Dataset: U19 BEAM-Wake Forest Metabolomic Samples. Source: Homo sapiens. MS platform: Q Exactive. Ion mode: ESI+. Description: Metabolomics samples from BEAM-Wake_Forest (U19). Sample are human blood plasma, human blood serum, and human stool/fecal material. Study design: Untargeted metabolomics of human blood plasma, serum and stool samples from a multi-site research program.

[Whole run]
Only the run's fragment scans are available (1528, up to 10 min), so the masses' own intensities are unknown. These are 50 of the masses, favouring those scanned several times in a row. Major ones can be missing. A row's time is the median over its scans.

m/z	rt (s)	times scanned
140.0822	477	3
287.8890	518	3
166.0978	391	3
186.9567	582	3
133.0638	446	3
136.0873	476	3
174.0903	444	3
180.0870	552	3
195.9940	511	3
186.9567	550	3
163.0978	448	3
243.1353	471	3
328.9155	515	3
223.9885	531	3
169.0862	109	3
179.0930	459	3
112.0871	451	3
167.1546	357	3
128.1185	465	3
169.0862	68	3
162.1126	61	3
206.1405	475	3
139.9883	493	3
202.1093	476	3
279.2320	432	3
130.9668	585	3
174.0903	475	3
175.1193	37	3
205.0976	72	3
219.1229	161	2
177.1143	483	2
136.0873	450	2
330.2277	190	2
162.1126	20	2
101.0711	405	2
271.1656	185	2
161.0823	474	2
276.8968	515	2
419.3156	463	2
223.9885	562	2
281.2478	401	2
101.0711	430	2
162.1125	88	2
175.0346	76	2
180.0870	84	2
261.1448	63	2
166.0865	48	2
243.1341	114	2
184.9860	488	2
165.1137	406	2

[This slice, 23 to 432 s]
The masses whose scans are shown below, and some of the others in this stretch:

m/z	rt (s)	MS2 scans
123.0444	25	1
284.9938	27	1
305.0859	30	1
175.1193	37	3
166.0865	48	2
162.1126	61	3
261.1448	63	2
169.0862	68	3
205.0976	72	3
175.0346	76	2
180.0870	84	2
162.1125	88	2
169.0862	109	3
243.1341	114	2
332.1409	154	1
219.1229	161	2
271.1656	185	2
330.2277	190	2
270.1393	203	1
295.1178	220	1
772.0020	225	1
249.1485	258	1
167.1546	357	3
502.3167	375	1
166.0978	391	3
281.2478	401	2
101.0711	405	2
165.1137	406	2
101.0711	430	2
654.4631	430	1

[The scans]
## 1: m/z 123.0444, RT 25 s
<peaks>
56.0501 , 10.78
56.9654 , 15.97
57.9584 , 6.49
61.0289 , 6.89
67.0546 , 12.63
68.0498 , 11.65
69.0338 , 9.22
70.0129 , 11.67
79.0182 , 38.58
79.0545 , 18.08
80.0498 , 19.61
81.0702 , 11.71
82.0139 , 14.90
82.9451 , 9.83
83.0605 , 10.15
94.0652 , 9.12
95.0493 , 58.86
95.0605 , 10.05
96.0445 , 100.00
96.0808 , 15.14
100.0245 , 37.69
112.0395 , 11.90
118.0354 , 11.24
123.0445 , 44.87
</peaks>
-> Ion formula C7H7O2+; adduct and structure open. May be an in-source fragment.

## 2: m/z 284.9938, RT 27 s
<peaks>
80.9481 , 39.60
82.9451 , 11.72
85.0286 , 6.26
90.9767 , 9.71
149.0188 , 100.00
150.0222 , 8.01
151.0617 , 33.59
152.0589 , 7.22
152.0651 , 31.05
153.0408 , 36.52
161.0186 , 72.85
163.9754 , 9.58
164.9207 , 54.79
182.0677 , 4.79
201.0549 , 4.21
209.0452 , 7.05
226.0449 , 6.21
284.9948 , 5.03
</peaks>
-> Unassigned.

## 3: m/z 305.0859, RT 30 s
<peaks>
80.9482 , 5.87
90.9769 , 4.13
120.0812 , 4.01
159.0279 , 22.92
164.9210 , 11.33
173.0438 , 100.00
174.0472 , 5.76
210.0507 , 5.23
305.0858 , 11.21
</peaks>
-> Likely formula C11H14N4O5 ([M+Na]+, ion C11H14N4NaO5+).
Possible structures for C11H14N4O5 [M+Na]+ (probability):
1-Methylinosine, Cn1cnc2c(ncn2C2OC(CO)C(O)C2O)c1=O 7%
6-O-methylinosine, COc1ncnc2c1ncn2C1OC(CO)C(O)C1O 3%
not listed 90%
Peak formulas, by exact mass:
305.0858 = C11H14N4NaO5+ (precursor)
210.0507 = C8H8N3O4+ (C3H6NNaO lost)
173.0438 = C6H6N4NaO+ (C5H8O4 lost)
159.0279 = C5H4N4NaO+ (C6H10O4 lost)
120.0812 = C8H10N+ (C3H4N3NaO5 lost)

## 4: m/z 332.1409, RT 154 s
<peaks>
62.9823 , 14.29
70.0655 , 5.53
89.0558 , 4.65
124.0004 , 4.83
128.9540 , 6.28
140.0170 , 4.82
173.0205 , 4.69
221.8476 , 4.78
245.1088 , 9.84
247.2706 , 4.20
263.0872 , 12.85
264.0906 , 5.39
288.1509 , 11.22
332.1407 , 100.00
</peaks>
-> Likely formula C17H18FN3O3 ([M+H]+, ion C17H19FN3O3+).

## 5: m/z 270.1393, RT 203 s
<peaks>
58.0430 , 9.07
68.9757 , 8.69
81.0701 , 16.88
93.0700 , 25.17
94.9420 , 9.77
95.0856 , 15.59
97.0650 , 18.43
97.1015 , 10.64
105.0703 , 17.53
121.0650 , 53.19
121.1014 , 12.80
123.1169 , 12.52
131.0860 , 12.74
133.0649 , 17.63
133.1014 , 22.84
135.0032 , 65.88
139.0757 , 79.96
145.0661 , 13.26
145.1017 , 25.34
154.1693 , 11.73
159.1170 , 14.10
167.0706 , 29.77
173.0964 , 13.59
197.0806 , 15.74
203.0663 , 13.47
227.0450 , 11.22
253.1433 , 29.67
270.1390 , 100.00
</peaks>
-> By mass alone: 145.1017 C11H13+.

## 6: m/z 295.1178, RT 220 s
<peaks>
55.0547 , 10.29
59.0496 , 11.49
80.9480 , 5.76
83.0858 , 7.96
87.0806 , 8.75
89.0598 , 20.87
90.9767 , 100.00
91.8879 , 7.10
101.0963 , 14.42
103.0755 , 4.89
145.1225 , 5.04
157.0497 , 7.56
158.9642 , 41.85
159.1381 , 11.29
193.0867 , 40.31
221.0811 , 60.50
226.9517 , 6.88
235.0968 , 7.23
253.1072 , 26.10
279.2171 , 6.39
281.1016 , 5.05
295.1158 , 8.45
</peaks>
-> Ion formula probably C15H19O6+. Another ion of the same compound would help confirm this.
Peak formulas, by exact mass:
295.1158 = C15H19O6+ (precursor)
281.1016 = C14H17O6+ (CH2 lost)
253.1072 = C13H17O5+ (C2H2O lost)
235.0968 = C13H15O4+ (C2H4O2 lost)
221.0811 = C12H13O4+ (C3H6O2 lost)
193.0867 = C11H13O3+ (C4H6O3 lost)
157.0497 = C7H9O4+ (C8H10O2 lost)
103.0755 = C5H11O2+ (C10H8O4 lost)
101.0963 = C6H13O+ (C9H6O5 lost)
89.0598 = C4H9O2+
87.0806 = C5H11O+
83.0858 = C6H11+
59.0496 = C3H7O+
55.0547 = C4H7+

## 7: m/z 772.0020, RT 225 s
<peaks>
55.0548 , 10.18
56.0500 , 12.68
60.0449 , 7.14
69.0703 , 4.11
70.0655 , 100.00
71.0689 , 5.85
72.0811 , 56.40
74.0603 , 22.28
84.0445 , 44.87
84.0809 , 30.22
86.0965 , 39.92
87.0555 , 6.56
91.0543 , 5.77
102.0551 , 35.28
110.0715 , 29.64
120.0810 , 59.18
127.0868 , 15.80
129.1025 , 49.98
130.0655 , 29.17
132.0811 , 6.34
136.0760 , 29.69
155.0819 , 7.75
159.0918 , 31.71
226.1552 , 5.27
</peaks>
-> By mass alone: 159.0918 C10H11N2+, 155.0819 C7H11N2O2+, 136.0760 C8H10NO+, 132.0811 C9H10N+, 130.0655 C9H8N+, 129.1025 C6H13N2O+, 127.0868 C6H11N2O+, 120.0810 C8H10N+, 110.0715 C5H8N3+, 102.0551 C4H8NO2+, 91.0543 C7H7+, 87.0555 C3H7N2O+, 86.0965 C5H12N+, 84.0809 C5H10N+, 84.0445 C4H6NO+, 74.0603 C3H8NO+, 72.0811 C4H10N+, 70.0655 C4H8N+, 60.0449 C2H6NO+, 56.0500 C3H6N+.

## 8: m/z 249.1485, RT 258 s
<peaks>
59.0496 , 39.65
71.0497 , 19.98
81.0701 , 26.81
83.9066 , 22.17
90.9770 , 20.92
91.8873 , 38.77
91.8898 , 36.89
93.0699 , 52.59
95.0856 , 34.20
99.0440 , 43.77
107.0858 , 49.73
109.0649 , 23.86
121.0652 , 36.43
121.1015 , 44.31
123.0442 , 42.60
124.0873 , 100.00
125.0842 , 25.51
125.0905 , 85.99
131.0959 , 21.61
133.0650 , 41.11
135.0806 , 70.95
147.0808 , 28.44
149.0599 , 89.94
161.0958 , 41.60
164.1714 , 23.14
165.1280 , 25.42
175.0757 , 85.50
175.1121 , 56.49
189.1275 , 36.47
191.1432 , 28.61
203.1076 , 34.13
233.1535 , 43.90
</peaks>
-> Likely formula C15H20O3 ([M+H]+, ion C15H21O3+).
Peak formulas, by exact mass:
203.1076 = C13H15O2+ (C2H6O lost)
191.1432 = C13H19O+ (C2H2O2 lost)
189.1275 = C13H17O+ (C2H4O2 lost)
175.1121 = C12H15O+ (C3H6O2 lost)
175.0757 = C11H11O2+ (C4H10O lost)
165.1280 = C11H17O+ (C4H4O2 lost)
161.0958 = C11H13O+ (C4H8O2 lost)
149.0599 = C9H9O2+ (C6H12O lost)
147.0808 = C10H11O+ (C5H10O2 lost)
135.0806 = C9H11O+ (C6H10O2 lost)
133.0650 = C9H9O+ (C6H12O2 lost)
123.0442 = C7H7O2+ (C8H14O lost)
121.1015 = C9H13+ (C6H8O3 lost)
121.0652 = C8H9O+ (C7H12O2 lost)
109.0649 = C7H9O+ (C8H12O2 lost)
107.0858 = C8H11+ (C7H10O3 lost)
99.0440 = C5H7O2+ (C10H14O lost)
95.0856 = C7H11+ (C8H10O3 lost)
93.0699 = C7H9+ (C8H12O3 lost)
81.0701 = C6H9+ (C9H12O3 lost)
71.0497 = C4H7O+ (C11H14O2 lost)
59.0496 = C3H7O+ (C12H14O2 lost)

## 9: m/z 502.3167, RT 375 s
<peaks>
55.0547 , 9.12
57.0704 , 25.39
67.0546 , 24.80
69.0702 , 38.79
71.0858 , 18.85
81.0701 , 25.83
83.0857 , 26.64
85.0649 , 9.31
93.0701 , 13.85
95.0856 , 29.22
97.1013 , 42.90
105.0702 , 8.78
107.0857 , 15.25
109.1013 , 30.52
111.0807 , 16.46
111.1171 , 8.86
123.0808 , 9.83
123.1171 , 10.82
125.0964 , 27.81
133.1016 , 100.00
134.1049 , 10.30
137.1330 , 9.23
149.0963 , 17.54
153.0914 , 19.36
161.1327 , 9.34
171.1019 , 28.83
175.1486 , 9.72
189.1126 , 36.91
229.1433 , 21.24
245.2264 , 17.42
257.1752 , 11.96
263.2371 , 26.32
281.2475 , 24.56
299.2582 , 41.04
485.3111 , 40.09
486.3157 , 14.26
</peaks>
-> Likely CCCc1ccc(C2OC(C(O)CO)C3OC(c4ccc(CCC)cc4)OC(CCC)C3O2)cc1 (C29H40O6, [M+NH4]+). A better scan would help confirm this.
Possible structures for C29H40O6 [M+NH4]+ (probability):
CCCc1ccc(C2OC(C(O)CO)C3OC(c4ccc(CCC)cc4)OC(CCC)C3O2)cc1 75%
not listed 25%
Peak formulas, by exact mass:
299.2582 = C18H35O3+
281.2475 = C18H33O2+
263.2371 = C18H31O+
257.1752 = C14H25O4+
245.2264 = C18H29+
229.1433 = C12H21O4+
189.1126 = C9H17O4+
175.1486 = C13H19+
171.1019 = C9H15O3+
161.1327 = C12H17+
153.0914 = C9H13O2+
149.0963 = C10H13O+
137.1330 = C10H17+
133.1016 = C10H13+
125.0964 = C8H13O+
123.1171 = C9H15+
123.0808 = C8H11O+
111.1171 = C8H15+
111.0807 = C7H11O+
109.1013 = C8H13+
107.0857 = C8H11+
105.0702 = C8H9+
97.1013 = C7H13+
95.0856 = C7H11+
93.0701 = C7H9+
85.0649 = C5H9O+
83.0857 = C6H11+
81.0701 = C6H9+
71.0858 = C5H11+
69.0702 = C5H9+
67.0546 = C5H7+
57.0704 = C4H9+
55.0547 = C4H7+

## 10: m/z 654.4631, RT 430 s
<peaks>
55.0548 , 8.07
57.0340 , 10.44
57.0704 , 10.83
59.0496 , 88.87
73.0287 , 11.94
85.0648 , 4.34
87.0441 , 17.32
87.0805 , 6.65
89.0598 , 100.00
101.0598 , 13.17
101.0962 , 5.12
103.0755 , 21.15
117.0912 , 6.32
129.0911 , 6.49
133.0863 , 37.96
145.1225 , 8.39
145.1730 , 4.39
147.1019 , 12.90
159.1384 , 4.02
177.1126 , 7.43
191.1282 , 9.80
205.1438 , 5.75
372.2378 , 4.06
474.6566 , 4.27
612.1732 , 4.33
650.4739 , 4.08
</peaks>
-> Tentative formulas, best first: C33H70NO7P2+, score 0.15. By mass alone: 147.1019 C7H15O3+, 145.1225 C8H17O2+, 133.0863 C6H13O3+, 129.0911 C7H13O2+, 117.0912 C6H13O2+, 103.0755 C5H11O2+, 101.0962 C6H13O+, 101.0598 C5H9O2+, 89.0598 C4H9O2+, 87.0805 C5H11O+, 87.0441 C4H7O2+, 73.0287 C3H5O2+, 59.0496 C3H7O+, 57.0704 C4H9+, 57.0340 C3H5O+, 55.0548 C4H7+.

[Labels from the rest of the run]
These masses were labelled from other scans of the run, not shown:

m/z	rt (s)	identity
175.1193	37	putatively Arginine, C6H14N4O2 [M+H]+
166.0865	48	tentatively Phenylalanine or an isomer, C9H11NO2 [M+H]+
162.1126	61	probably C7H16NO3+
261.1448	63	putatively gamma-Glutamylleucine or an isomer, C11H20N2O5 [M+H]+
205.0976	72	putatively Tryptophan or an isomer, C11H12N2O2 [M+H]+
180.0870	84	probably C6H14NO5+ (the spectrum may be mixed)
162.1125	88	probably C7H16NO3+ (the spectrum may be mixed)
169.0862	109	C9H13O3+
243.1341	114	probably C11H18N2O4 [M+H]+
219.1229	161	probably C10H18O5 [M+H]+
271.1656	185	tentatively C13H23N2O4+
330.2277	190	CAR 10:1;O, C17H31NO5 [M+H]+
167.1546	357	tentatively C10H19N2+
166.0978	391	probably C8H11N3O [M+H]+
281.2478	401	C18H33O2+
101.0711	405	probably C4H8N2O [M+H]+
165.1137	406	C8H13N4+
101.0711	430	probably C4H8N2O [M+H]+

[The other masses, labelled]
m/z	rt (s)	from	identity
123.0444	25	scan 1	probably C7H7O2+
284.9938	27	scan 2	unknown
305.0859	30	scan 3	probably C11H14N4O5 [M+Na]+
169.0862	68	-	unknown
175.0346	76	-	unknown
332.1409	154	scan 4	probably C17H18FN3O3 [M+H]+
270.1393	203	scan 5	unknown
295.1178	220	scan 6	tentatively C15H19O6+
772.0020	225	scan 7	unknown
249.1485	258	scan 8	probably C15H20O3 [M+H]+
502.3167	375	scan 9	likely CCCc1ccc(C2OC(C(O)CO)C3OC(c4ccc(CCC)cc4)OC(CCC)C3O2)cc1, C29H40O6 [M+NH4]+
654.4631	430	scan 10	unknown